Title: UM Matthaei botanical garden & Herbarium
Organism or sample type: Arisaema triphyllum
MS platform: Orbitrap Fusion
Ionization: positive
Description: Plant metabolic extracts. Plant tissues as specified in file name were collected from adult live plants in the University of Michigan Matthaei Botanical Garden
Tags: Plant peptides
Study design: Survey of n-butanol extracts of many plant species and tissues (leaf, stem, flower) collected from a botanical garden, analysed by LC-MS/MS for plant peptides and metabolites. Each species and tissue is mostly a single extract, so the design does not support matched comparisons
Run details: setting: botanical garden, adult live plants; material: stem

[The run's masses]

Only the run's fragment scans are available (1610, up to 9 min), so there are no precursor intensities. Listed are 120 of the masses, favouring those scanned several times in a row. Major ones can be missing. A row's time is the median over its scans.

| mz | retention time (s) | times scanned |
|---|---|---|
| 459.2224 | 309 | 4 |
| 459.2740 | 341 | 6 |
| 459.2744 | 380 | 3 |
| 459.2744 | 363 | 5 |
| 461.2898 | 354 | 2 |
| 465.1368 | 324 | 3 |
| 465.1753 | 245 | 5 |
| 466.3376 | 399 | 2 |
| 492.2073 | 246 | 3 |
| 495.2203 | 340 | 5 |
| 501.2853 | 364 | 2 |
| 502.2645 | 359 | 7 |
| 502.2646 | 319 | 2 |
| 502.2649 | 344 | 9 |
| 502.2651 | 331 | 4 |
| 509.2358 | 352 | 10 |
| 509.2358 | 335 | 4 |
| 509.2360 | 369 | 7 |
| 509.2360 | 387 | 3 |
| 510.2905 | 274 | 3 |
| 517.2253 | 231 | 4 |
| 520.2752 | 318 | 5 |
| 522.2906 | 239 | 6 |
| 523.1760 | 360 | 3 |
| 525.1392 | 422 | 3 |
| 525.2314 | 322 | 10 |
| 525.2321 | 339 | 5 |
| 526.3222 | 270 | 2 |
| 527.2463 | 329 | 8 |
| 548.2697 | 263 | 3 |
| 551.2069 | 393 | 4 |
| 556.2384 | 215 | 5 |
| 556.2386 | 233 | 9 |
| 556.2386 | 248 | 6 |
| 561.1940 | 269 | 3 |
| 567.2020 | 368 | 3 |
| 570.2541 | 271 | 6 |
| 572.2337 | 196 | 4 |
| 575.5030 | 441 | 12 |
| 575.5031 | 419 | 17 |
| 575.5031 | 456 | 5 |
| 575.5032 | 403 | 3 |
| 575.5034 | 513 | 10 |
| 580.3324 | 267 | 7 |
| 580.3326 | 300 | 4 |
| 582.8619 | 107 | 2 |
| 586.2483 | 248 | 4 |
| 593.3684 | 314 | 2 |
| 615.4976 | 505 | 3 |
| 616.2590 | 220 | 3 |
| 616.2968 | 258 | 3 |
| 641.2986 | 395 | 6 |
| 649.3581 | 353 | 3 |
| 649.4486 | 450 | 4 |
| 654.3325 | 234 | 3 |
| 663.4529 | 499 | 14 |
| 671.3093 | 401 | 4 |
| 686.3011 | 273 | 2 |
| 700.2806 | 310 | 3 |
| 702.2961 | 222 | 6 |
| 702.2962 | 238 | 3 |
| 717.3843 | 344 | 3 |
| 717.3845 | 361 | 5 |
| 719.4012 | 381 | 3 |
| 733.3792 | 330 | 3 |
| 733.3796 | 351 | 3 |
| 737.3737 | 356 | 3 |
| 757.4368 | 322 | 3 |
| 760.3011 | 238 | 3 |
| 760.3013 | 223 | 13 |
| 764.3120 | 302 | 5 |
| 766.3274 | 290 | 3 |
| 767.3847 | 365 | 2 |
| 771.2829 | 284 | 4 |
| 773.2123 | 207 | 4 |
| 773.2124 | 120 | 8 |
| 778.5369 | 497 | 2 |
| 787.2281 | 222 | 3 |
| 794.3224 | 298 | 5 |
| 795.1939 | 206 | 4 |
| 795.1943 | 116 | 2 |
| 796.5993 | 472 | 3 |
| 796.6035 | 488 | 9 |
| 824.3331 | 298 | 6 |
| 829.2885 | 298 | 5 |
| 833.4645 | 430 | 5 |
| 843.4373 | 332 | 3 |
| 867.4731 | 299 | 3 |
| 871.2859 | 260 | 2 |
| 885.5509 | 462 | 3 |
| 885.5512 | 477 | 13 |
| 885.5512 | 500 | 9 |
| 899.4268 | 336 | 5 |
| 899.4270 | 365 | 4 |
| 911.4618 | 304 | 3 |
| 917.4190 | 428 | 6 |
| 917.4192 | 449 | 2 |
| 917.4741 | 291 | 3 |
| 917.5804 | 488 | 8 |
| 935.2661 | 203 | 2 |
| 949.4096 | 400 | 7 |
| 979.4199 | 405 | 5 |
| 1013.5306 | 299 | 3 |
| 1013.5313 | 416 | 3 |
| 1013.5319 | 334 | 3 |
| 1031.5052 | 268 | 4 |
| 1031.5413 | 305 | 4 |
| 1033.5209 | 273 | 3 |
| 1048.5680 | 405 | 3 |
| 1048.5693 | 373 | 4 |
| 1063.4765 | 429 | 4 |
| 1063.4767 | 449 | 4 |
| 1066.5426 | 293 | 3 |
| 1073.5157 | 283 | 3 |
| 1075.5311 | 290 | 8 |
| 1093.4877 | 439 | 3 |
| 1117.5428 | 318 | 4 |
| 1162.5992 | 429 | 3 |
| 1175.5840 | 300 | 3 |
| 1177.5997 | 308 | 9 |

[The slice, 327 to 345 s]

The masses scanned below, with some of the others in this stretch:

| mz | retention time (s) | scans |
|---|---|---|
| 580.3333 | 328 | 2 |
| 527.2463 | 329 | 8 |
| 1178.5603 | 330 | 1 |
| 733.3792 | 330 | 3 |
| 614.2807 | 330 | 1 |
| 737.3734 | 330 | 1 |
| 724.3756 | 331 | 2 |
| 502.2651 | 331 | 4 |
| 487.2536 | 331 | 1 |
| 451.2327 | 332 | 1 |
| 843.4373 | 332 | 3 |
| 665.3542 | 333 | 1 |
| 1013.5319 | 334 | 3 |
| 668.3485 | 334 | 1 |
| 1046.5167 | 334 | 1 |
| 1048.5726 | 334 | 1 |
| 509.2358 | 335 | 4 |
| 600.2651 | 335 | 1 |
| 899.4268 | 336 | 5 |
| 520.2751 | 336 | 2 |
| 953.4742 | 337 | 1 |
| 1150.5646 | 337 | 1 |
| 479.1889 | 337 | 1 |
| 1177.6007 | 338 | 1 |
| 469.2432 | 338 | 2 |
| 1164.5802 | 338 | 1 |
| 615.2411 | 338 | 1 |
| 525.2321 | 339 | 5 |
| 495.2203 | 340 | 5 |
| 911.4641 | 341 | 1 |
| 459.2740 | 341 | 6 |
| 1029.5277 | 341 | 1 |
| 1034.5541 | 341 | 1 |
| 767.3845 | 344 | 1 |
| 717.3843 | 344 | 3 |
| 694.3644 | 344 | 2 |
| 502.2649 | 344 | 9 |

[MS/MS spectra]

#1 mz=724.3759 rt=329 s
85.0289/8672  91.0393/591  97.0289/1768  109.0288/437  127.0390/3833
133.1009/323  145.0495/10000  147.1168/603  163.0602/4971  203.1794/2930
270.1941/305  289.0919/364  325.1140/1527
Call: Likely formula C33H54O16 ([M+NH4]+, ion C33H58NO16+).
Fragment ions:
- 325.1140 C12H21O10+
- 203.1794 C15H23+
- 163.0602 C6H11O5+
- 147.1168 C11H15+
- 145.0495 C6H9O4+
- 127.0390 C6H7O3+
- 109.0288 C6H5O2+
- 97.0289 C5H5O2+
- 91.0393 C3H7O3+
- 85.0289 C4H5O2+

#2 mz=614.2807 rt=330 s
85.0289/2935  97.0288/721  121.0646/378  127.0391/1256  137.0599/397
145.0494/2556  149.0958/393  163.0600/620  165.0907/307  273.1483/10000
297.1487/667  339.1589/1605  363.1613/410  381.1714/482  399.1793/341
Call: Likely formula C29H40O13 ([M+NH4]+, ion C29H44NO13+).
Fragment ions:
- 297.1487 C19H21O3+
- 273.1483 C17H21O3+
- 163.0600 C6H11O5+
- 145.0494 C6H9O4+
- 127.0391 C6H7O3+
- 97.0288 C5H5O2+
- 85.0289 C4H5O2+

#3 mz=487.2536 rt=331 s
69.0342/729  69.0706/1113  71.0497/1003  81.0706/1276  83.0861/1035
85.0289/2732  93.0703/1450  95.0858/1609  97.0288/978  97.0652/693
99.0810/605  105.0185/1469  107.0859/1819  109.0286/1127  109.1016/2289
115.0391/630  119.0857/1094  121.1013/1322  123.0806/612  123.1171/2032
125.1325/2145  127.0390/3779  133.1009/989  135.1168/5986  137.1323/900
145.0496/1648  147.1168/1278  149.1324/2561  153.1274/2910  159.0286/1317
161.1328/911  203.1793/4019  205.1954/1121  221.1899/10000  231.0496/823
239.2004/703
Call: Ion formula C24H39O10+; adduct and structure open.
Fragment ions:
- 239.2004 C15H27O2+
- 231.0496 C9H11O7+
- 221.1899 C15H25O+
- 205.1954 C15H25+
- 203.1793 C15H23+
- 161.1328 C12H17+
- 159.0286 C6H7O5+
- 153.1274 C10H17O+
- 149.1324 C11H17+
- 147.1168 C11H15+
- 145.0496 C6H9O4+
- 137.1323 C10H17+
- 135.1168 C10H15+
- 133.1009 C10H13+
- 127.0390 C6H7O3+
- 125.1325 C9H17+
- 123.1171 C9H15+
- 123.0806 C8H11O+
- 121.1013 C9H13+
- 119.0857 C9H11+
- 115.0391 C5H7O3+
- 109.1016 C8H13+
- 109.0286 C6H5O2+
- 107.0859 C8H11+
- 105.0185 C3H5O4+
- 99.0810 C6H11O+
- 97.0652 C6H9O+
- 97.0288 C5H5O2+
- 95.0858 C7H11+
- 93.0703 C7H9+
- 85.0289 C4H5O2+
- 83.0861 C6H11+
- 81.0706 C6H9+
- 71.0497 C4H7O+
- 69.0706 C5H9+
- 69.0342 C4H5O+

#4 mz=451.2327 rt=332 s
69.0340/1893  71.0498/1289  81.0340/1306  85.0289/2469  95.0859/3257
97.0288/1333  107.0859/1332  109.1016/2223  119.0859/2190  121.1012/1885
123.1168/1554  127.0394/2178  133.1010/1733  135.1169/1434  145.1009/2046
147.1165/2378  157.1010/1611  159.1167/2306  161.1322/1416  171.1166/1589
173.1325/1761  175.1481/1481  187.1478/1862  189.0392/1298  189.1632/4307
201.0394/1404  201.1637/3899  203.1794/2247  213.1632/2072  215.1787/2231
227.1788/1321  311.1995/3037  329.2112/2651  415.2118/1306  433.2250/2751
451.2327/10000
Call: Best ion formula, uncertain: C24H35O8+.
Fragment ions:
- 451.2327 precursor
- 415.2118 C24H31O6+ loss of 2 H2O
- 329.2112 C21H29O3+
- 311.1995 C21H27O2+
- 227.1788 C17H23+
- 215.1787 C16H23+
- 213.1632 C16H21+
- 203.1794 C15H23+
- 201.1637 C15H21+
- 201.0394 C8H9O6+
- 189.1632 C14H21+
- 189.0392 C7H9O6+
- 187.1478 C14H19+
- 175.1481 C13H19+
- 173.1325 C13H17+
- 171.1166 C13H15+
- 161.1322 C12H17+
- 159.1167 C12H15+
- 157.1010 C12H13+
- 147.1165 C11H15+
- 145.1009 C11H13+
- 135.1169 C10H15+
- 133.1010 C10H13+
- 127.0394 C6H7O3+
- 123.1168 C9H15+
- 121.1012 C9H13+
- 119.0859 C9H11+
- 109.1016 C8H13+
- 107.0859 C8H11+
- 97.0288 C5H5O2+
- 95.0859 C7H11+
- 85.0289 C4H5O2+
- 81.0340 C5H5O+
- 71.0498 C4H7O+
- 69.0340 C4H5O+

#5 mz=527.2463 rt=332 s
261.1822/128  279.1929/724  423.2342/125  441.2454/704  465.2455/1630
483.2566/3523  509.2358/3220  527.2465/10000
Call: Likely formula C24H40O11 ([M+Na]+, ion C24H40NaO11+).
Fragment ions:
- 527.2465 precursor
- 509.2358 C24H38NaO10+ loss of H2O
- 483.2566 C23H40NaO9+ loss of CO2
- 465.2455 C23H38NaO8+ loss of CH2O3
- 441.2454 C21H38NaO8+ loss of C3H2O3
- 279.1929 C15H28NaO3+

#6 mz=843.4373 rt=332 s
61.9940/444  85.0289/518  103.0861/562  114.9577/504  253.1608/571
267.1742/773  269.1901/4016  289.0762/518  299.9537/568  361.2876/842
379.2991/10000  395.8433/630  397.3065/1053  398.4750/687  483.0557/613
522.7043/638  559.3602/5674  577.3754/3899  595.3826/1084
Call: Likely formula C42H66O17 ([M+H]+, ion C42H67O17+). Class: Steroids and steroid derivatives.
Fragment ions:
- 595.3826 C33H55O9+
- 577.3754 C33H53O8+
- 379.2991 C27H39O+
- 361.2876 C27H37+
- 289.0762 C8H17O11+
- 269.1901 C19H25O+
- 267.1742 C19H23O+
- 85.0289 C4H5O2+

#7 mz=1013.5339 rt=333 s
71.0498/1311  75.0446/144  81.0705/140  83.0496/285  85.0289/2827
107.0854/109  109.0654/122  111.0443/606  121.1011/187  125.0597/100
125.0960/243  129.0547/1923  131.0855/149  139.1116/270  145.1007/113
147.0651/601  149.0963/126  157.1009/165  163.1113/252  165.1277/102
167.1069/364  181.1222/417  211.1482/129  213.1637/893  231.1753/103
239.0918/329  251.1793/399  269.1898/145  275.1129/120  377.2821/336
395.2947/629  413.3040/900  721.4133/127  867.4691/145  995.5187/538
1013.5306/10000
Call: [M+H-H2O]+ of C51H82O21; a weak lead is CC1CCC2(OC1)OC1CC3C4CC=C5CC(OC6OC(CO)C(O)C(O)C6OC6OC(C)C(OC7OC(C)C(OC8OC(C)C(O)C(O)C8O)C(O)C7O)C(O)C6O)CCC5(C)C4CCC3(C)C1(O)C2C or something close to it. Class: Steroids and steroid derivatives.
Fragment ions:
- 1013.5306 precursor
- 995.5187 C51H79O19+ loss of H2O
- 721.4133 C39H61O12+
- 413.3040 C27H41O3+
- 395.2947 C27H39O2+
- 275.1129 C12H19O7+
- 269.1898 C19H25O+
- 251.1793 C19H23+
- 239.0918 C12H15O5+
- 213.1637 C16H21+
- 211.1482 C16H19+
- 181.1222 C11H17O2+
- 167.1069 C10H15O2+
- 163.1113 C11H15O+
- 157.1009 C12H13+
- 149.0963 C10H13O+
- 147.0651 C6H11O4+
- 145.1007 C11H13+
- 139.1116 C9H15O+
- 131.0855 C10H11+
- 129.0547 C6H9O3+
- 125.0960 C8H13O+
- 121.1011 C9H13+
- 111.0443 C6H7O2+
- 109.0654 C7H9O+
- 85.0289 C4H5O2+
- 83.0496 C5H7O+
- 81.0705 C6H9+
- 75.0446 C3H7O2+
- 71.0498 C4H7O+

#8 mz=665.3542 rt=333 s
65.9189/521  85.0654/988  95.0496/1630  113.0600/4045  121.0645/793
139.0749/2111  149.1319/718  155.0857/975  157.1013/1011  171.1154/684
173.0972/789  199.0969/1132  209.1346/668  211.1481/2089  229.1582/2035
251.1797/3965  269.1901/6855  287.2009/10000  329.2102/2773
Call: Ion formula C35H53O12+; adduct and structure open.
Fragment ions:
- 329.2102 C21H29O3+
- 287.2009 C19H27O2+
- 269.1901 C19H25O+
- 251.1797 C19H23+
- 229.1582 C16H21O+
- 211.1481 C16H19+
- 199.0969 C10H15O4+
- 157.1013 C12H13+
- 155.0857 C12H11+
- 149.1319 C11H17+
- 139.0749 C8H11O2+
- 121.0645 C8H9O+
- 113.0600 C6H9O2+
- 95.0496 C6H7O+
- 85.0654 C5H9O+

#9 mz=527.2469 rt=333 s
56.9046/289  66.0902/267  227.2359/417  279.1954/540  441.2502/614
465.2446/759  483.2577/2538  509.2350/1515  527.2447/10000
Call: Likely formula C24H40O11 ([M+Na]+, ion C24H40NaO11+).
Fragment ions:
- 527.2447 precursor
- 509.2350 C24H38NaO10+ loss of H2O
- 483.2577 C23H40NaO9+ loss of CO2
- 465.2446 C23H38NaO8+ loss of CH2O3
- 279.1954 C17H27O3+

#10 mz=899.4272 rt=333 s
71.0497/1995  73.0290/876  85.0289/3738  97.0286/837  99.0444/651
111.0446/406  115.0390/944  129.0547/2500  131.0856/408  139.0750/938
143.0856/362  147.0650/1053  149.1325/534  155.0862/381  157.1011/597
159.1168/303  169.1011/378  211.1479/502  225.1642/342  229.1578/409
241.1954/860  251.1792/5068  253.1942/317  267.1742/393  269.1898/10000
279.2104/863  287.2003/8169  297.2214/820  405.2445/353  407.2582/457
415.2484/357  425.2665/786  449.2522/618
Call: Best ion formula, uncertain: C44H67O19+.
Fragment ions:
- 449.2522 C25H37O7+
- 407.2582 C27H35O3+
- 297.2214 C21H29O+
- 287.2003 C19H27O2+
- 279.2104 C21H27+
- 269.1898 C19H25O+
- 251.1792 C19H23+
- 241.1954 C18H25+
- 229.1578 C16H21O+
- 211.1479 C16H19+
- 157.1011 C12H13+
- 149.1325 C11H17+
- 147.0650 C6H11O4+
- 139.0750 C8H11O2+
- 131.0856 C10H11+
- 129.0547 C6H9O3+
- 115.0390 C5H7O3+
- 111.0446 C6H7O2+
- 99.0444 C5H7O2+
- 97.0286 C5H5O2+
- 85.0289 C4H5O2+
- 73.0290 C3H5O2+
- 71.0497 C4H7O+

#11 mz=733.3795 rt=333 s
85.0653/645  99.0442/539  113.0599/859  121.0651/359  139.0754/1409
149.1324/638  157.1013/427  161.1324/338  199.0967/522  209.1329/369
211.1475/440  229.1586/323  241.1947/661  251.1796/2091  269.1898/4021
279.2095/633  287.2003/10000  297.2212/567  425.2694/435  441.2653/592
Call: Best ion formula, uncertain: C39H57O13+.
Fragment ions:
- 425.2694 C27H37O4+
- 297.2212 C21H29O+
- 287.2003 C19H27O2+
- 269.1898 C19H25O+
- 251.1796 C19H23+
- 241.1947 C18H25+
- 211.1475 C16H19+
- 199.0967 C10H15O4+
- 157.1013 C12H13+
- 149.1324 C11H17+
- 139.0754 C8H11O2+
- 113.0599 C6H9O2+
- 99.0442 C5H7O2+
- 85.0653 C5H9O+

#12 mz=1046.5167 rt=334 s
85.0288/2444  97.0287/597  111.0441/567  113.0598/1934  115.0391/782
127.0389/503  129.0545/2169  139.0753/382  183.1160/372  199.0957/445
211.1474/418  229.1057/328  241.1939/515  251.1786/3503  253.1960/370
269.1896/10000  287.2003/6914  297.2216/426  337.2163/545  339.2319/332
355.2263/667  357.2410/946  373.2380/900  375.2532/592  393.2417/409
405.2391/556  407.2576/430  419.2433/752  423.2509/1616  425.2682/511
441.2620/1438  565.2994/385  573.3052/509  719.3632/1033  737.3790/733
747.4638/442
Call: Likely formula C50H76O22 ([M+NH4]+, ion C50H80NO22+).
Fragment ions:
- 737.3790 C31H61O19+
- 719.3632 C38H55O13+
- 441.2620 C27H37O5+
- 425.2682 C27H37O4+
- 419.2433 C24H35O6+
- 407.2576 C27H35O3+
- 393.2417 C26H33O3+
- 375.2532 C23H35O4+
- 373.2380 C23H33O4+
- 355.2263 C23H31O3+
- 337.2163 C23H29O2+
- 297.2216 C21H29O+
- 287.2003 C19H27O2+
- 269.1896 C19H25O+
- 251.1786 C19H23+
- 211.1474 C16H19+
- 199.0957 C10H15O4+
- 129.0545 C6H9O3+
- 127.0389 C6H7O3+
- 115.0391 C5H7O3+
- 113.0598 C6H9O2+
- 111.0441 C6H7O2+
- 97.0287 C5H5O2+
- 85.0288 C4H5O2+

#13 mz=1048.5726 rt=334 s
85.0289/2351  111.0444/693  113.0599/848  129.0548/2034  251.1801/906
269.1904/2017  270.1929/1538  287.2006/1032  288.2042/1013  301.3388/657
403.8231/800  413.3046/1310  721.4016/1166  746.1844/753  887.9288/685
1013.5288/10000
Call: Comes out with scan 7, and together they fit one molecule, C51H82O21, as [M+H-H2O]+ there and [M+NH4]+ here. Going by this scan only: [M+NH4]+ of C51H82O21; probably Pseudoprotodioscin, CC1=C(CCC(C)COC2OC(CO)C(O)C(O)C2O)OC2CC3C4CC=C5CC(OC6OC(CO)C(OC7OC(C)C(O)C(O)C7O)C(O)C6OC6OC(C)C(O)C(O)C6O)CCC5(C)C4CCC3(C)C12 or a near isomer. Class: Steroids and steroid derivatives. This scan alone may not settle the call.
Possible structures for C51H82O21 [M+NH4]+ (probability):
- Pseudoprotodioscin, CC1=C(CCC(C)COC2OC(CO)C(O)C(O)C2O)OC2CC3C4CC=C5CC(OC6OC(CO)C(OC7OC(C)C(O)C(O)C7O)C(O)C6OC6OC(C)C(O)C(O)C6O)CCC5(C)C4CCC3(C)C12, p=0.15
- CC1=C(CCC(C)COC2OC(CO)C(O)C(O)C2O)OC2CC3C4CC=C5CC(OC6OC(CO)C(O)C(OC7OC(C)C(O)C(O)C7O)C6OC6OC(C)C(O)C(O)C6O)CCC5(C)C4CCC3(C)C12, p=0.05
- CC1=C(CCC(C)COC2C(O)OC(CO)C(O)C2O)OC2CC3C4CC=C5CC(OC6OC(CO)C(OC7OC(C)C(O)C(O)C7O)C(O)C6OC6OC(C)C(O)C(O)C6O)CCC5(C)C4CCC3(C)C12, p=0.04
- other, p=0.76
Fragment ions:
- 1013.5288 C51H81O20+ loss of H2O + NH3
- 721.4016 C35H61O15+
- 413.3046 C27H41O3+
- 287.2006 C19H27O2+
- 269.1904 C19H25O+
- 251.1801 C19H23+
- 129.0548 C6H9O3+
- 113.0599 C6H9O2+
- 111.0444 C6H7O2+
- 85.0289 C4H5O2+

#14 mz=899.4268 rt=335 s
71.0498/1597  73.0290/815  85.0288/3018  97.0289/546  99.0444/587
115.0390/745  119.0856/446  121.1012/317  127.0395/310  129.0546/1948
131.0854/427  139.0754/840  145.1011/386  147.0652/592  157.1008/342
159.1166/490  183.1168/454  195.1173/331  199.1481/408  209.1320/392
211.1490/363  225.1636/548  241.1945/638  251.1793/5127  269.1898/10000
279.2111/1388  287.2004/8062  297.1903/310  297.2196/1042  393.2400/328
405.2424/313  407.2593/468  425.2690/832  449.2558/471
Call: Best ion formula, uncertain: C44H67O19+.
Fragment ions:
- 425.2690 C27H37O4+
- 407.2593 C27H35O3+
- 287.2004 C19H27O2+
- 279.2111 C21H27+
- 269.1898 C19H25O+
- 251.1793 C19H23+
- 241.1945 C18H25+
- 225.1636 C17H21+
- 199.1481 C15H19+
- 183.1168 C14H15+
- 159.1166 C12H15+
- 147.0652 C6H11O4+
- 139.0754 C8H11O2+
- 131.0854 C10H11+
- 129.0546 C6H9O3+
- 119.0856 C9H11+
- 115.0390 C5H7O3+
- 99.0444 C5H7O2+
- 97.0289 C5H5O2+
- 85.0288 C4H5O2+
- 73.0290 C3H5O2+
- 71.0498 C4H7O+

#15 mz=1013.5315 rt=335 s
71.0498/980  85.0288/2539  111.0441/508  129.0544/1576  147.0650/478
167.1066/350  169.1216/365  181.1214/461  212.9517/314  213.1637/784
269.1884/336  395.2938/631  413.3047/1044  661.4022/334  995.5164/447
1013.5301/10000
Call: Appears at about the same time as scan 13, and the two masses fit one molecule, C51H82O21, as [M+NH4]+ there and [M+H-H2O]+ here. Without that clue: [M+H-H2O]+ of C51H82O21; a weak lead is CC1CCC2(OC1)OC1CC3C4CC=C5CC(OC6OC(CO)C(O)C(O)C6OC6OC(C)C(OC7OC(C)C(OC8OC(C)C(O)C(O)C8O)C(O)C7O)C(O)C6O)CCC5(C)C4CCC3(C)C1(O)C2C or something close to it. Class: Steroids and steroid derivatives.
Fragment ions:
- 1013.5301 precursor
- 661.4022 C30H61O15+
- 413.3047 C27H41O3+
- 395.2938 C27H39O2+
- 213.1637 C16H21+
- 181.1214 C11H17O2+
- 169.1216 C10H17O2+
- 167.1066 C10H15O2+
- 147.0650 C6H11O4+
- 129.0544 C6H9O3+
- 111.0441 C6H7O2+
- 85.0288 C4H5O2+
- 71.0498 C4H7O+

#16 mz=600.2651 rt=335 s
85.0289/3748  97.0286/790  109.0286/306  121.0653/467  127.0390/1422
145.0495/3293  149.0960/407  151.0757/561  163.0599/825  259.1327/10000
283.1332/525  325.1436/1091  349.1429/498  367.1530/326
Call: Likely formula C28H38O13 ([M+NH4]+, ion C28H42NO13+).
Fragment ions:
- 325.1436 C20H21O4+
- 283.1332 C18H19O3+
- 259.1327 C16H19O3+
- 163.0599 C6H11O5+
- 151.0757 C9H11O2+
- 149.0960 C10H13O+
- 145.0495 C6H9O4+
- 127.0390 C6H7O3+
- 121.0653 C8H9O+
- 97.0286 C5H5O2+
- 85.0289 C4H5O2+

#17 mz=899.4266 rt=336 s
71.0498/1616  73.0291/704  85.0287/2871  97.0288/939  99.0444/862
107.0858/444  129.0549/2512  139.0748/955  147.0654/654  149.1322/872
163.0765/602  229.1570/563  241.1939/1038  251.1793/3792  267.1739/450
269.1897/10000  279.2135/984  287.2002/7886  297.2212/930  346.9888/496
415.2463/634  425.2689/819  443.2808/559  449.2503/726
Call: Best ion formula, uncertain: C44H67O19+.
Fragment ions:
- 425.2689 C27H37O4+
- 415.2463 C25H35O5+
- 346.9888 C11H7O13+
- 297.2212 C21H29O+
- 287.2002 C19H27O2+
- 269.1897 C19H25O+
- 267.1739 C19H23O+
- 251.1793 C19H23+
- 149.1322 C11H17+
- 147.0654 C6H11O4+
- 139.0748 C8H11O2+
- 129.0549 C6H9O3+
- 107.0858 C8H11+
- 99.0444 C5H7O2+
- 97.0288 C5H5O2+
- 85.0287 C4H5O2+
- 73.0291 C3H5O2+
- 71.0498 C4H7O+

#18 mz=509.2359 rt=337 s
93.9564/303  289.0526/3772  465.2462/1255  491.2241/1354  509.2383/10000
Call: Likely formula C24H38O10 ([M+Na]+, ion C24H38NaO10+).
Fragment ions:
- 509.2383 precursor
- 491.2241 C24H36NaO9+ loss of H2O
- 465.2462 C23H38NaO8+ loss of CO2
- 289.0526 C9H14NaO9+

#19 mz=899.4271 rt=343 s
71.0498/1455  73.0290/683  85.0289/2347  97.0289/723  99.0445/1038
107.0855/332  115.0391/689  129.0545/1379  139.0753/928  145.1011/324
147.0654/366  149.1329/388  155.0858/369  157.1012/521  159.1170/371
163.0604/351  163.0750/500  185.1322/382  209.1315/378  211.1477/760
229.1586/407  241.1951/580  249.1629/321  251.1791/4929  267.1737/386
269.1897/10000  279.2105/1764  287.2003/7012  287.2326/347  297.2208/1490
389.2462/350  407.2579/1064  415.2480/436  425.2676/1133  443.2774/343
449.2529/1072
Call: Best ion formula, uncertain: C44H67O19+.
Fragment ions:
- 449.2529 C25H37O7+
- 425.2676 C27H37O4+
- 415.2480 C25H35O5+
- 407.2579 C27H35O3+
- 297.2208 C21H29O+
- 287.2003 C19H27O2+
- 279.2105 C21H27+
- 269.1897 C19H25O+
- 251.1791 C19H23+
- 241.1951 C18H25+
- 229.1586 C16H21O+
- 211.1477 C16H19+
- 163.0750 C10H11O2+
- 157.1012 C12H13+
- 139.0753 C8H11O2+
- 129.0545 C6H9O3+
- 115.0391 C5H7O3+
- 99.0445 C5H7O2+
- 97.0289 C5H5O2+
- 85.0289 C4H5O2+
- 73.0290 C3H5O2+
- 71.0498 C4H7O+

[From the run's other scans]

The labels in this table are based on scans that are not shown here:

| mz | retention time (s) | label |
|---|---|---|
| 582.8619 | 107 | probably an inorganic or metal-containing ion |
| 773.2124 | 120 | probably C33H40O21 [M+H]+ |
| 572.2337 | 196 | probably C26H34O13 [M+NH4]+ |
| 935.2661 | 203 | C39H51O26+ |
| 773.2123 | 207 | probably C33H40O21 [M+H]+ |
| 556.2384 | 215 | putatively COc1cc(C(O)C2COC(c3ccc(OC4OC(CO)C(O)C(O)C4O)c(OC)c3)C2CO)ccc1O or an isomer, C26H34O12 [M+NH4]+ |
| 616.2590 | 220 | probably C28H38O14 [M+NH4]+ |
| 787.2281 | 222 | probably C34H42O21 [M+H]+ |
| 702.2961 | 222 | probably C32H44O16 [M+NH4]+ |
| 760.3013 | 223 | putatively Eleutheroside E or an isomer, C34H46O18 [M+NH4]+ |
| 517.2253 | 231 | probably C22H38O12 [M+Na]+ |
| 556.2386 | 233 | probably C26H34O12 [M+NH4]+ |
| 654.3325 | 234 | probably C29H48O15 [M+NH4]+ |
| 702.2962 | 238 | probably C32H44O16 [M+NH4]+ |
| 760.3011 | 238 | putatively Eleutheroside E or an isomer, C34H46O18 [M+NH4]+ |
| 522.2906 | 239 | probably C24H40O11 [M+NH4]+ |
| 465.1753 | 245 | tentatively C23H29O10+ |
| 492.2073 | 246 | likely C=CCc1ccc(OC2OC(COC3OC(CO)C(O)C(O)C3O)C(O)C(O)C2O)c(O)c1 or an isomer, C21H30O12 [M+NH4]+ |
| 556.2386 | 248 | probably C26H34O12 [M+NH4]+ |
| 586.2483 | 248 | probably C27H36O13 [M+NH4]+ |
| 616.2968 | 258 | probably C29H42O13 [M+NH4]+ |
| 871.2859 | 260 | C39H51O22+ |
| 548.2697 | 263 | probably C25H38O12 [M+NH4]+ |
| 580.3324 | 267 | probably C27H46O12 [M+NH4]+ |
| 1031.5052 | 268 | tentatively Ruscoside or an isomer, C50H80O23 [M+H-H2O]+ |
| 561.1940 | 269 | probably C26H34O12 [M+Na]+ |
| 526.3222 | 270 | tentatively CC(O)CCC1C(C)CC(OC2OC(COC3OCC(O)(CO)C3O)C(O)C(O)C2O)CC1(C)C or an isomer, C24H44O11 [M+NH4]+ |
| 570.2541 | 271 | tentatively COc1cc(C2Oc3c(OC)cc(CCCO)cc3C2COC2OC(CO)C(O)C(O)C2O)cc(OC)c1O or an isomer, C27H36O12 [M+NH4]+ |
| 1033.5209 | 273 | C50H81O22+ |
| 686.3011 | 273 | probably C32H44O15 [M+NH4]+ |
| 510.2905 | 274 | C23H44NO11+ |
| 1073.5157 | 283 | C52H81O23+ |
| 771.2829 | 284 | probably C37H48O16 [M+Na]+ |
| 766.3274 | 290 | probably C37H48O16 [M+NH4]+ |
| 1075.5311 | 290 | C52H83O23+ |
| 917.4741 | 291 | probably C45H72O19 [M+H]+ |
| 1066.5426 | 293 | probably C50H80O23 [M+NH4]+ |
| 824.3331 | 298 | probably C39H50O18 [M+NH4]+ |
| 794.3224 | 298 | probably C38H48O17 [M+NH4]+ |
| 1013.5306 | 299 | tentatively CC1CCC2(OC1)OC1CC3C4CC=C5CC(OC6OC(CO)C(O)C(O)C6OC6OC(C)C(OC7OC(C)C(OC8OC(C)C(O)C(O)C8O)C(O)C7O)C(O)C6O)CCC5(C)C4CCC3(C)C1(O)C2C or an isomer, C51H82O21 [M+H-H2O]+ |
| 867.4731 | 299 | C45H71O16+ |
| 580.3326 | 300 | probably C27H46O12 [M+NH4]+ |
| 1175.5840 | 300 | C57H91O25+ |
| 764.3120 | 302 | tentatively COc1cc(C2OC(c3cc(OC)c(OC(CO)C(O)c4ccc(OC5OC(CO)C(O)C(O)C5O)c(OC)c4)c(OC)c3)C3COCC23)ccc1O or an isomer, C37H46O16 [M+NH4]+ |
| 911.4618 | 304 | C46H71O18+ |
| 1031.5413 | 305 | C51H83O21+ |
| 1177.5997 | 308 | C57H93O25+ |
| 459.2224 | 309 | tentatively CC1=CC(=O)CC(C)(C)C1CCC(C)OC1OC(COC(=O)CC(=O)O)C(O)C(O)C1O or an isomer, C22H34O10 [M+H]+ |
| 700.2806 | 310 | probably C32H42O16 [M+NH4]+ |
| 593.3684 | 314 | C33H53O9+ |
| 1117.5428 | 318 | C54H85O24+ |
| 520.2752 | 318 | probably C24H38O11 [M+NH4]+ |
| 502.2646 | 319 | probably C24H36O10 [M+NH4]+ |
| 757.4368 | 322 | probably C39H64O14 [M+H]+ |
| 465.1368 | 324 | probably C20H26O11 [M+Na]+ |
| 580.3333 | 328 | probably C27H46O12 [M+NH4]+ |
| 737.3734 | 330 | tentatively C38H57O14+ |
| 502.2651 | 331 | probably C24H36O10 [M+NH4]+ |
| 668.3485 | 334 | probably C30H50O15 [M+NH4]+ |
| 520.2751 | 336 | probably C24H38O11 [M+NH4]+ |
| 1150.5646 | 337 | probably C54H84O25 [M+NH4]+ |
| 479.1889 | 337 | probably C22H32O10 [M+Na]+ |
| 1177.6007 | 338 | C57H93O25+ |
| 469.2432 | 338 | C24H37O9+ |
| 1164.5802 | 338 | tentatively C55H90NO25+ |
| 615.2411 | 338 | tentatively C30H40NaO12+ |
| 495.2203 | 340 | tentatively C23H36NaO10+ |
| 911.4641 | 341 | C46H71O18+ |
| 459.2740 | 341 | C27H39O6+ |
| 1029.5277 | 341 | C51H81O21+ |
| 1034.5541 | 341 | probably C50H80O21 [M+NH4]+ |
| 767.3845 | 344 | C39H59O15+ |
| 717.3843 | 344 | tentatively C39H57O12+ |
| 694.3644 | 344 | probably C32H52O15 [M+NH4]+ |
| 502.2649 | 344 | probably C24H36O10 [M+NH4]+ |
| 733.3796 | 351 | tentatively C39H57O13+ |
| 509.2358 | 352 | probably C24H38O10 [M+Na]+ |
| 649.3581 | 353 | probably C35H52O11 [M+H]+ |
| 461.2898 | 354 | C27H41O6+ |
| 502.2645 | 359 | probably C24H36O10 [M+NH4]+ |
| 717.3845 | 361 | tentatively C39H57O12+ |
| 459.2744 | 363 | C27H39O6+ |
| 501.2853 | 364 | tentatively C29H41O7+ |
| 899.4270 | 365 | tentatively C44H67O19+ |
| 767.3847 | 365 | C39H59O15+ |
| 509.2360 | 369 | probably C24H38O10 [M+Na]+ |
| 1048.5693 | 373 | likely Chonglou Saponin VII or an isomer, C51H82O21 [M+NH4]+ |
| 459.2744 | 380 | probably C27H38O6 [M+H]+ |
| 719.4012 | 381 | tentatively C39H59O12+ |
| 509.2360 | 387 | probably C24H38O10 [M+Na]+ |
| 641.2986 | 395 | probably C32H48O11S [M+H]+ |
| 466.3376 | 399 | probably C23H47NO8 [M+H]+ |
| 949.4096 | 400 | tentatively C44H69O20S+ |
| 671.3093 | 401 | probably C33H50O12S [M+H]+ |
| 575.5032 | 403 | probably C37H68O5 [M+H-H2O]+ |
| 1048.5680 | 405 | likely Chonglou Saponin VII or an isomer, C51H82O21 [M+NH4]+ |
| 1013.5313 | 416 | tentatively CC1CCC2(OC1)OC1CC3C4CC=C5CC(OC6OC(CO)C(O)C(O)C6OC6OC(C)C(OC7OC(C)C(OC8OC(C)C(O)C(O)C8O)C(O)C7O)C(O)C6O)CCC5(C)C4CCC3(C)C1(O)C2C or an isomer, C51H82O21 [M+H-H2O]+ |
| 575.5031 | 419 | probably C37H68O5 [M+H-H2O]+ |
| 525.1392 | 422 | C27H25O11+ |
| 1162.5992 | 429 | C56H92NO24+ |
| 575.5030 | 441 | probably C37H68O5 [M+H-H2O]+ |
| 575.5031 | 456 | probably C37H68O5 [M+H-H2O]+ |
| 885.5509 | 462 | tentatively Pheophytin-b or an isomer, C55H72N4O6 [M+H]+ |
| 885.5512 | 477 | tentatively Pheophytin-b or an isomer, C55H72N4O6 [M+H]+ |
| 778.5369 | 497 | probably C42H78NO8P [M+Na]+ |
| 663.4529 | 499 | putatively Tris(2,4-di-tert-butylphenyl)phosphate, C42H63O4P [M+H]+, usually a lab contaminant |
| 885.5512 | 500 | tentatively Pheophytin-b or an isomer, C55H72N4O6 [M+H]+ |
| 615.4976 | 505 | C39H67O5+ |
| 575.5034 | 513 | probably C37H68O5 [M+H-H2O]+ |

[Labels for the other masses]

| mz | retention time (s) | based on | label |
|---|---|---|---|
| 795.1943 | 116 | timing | probably [M+Na]+ of the molecule that gives 773.2124 (C33H40O21) |
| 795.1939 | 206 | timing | probably [M+Na]+ of the molecule that gives 773.2123 (C33H40O21) |
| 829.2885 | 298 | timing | probably [M+Na]+ of the molecule that gives 824.3331 (C39H50O18) |
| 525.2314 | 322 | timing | probably [M+Na]+ of the molecule that gives 520.2752 (C24H38O11) |
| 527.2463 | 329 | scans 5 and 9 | probably C24H40O11 [M+Na]+ |
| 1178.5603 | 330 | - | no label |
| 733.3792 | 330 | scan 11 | tentatively C39H57O13+ |
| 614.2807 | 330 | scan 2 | probably C29H40O13 [M+NH4]+ |
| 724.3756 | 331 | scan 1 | probably C33H54O16 [M+NH4]+ |
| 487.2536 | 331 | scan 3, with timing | probably [M+H]+ of the molecule that gives 509.2358 (C24H38O10) |
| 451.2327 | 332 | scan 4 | tentatively C24H35O8+ |
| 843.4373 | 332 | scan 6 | probably C42H66O17 [M+H]+ |
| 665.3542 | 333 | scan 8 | C35H53O12+ |
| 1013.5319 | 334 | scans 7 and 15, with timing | tentatively CC1CCC2(OC1)OC1CC3C4CC=C5CC(OC6OC(CO)C(O)C(O)C6OC6OC(C)C(OC7OC(C)C(OC8OC(C)C(O)C(O)C8O)C(O)C7O)C(O)C6O)CCC5(C)C4CCC3(C)C1(O)C2C or an isomer, C51H82O21 [M+H-H2O]+, though it may just be [M+H-H2O]+ of the molecule that gives 1048.5726 (likely Pseudoprotodioscin or an isomer) |
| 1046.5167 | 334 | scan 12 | probably C50H76O22 [M+NH4]+ |
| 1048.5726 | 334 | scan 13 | likely Pseudoprotodioscin or an isomer, C51H82O21 [M+NH4]+ |
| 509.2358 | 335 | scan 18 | probably C24H38O10 [M+Na]+ |
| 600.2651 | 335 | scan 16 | probably C28H38O13 [M+NH4]+ |
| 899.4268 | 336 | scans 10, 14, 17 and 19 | tentatively C44H67O19+ |
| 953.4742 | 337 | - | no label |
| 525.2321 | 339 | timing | probably [M+Na]+ of the molecule that gives 520.2751 (C24H38O11) |
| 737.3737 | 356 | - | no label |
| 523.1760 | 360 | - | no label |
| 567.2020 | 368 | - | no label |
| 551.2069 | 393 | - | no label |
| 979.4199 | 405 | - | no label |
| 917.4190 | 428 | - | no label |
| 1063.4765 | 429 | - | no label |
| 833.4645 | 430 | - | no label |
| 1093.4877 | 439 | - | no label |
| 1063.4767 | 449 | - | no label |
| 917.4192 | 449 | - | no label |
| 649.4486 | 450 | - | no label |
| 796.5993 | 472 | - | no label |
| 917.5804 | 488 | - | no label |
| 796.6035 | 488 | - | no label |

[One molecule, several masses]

- At 120 s, 2 masses probably come from one molecule, C33H40O21: 773.2124 [M+H]+ and 795.1943 [M+Na]+.
- At 207 s, 2 masses probably come from one molecule, C33H40O21: 773.2123 [M+H]+ and 795.1939 [M+Na]+.
- At 298 s, 2 masses probably come from one molecule, C39H50O18: 824.3331 [M+NH4]+ and 829.2885 [M+Na]+.
- At 318 s, 2 masses probably come from one molecule, C24H38O11: 520.2752 [M+NH4]+ and 525.2314 [M+Na]+.
- At 335 s, 2 masses probably come from one molecule, C24H38O10: 509.2358 [M+Na]+ and 487.2536 [M+H]+.
- At 336 s, 2 masses probably come from one molecule, C24H38O11: 520.2751 [M+NH4]+ and 525.2321 [M+Na]+.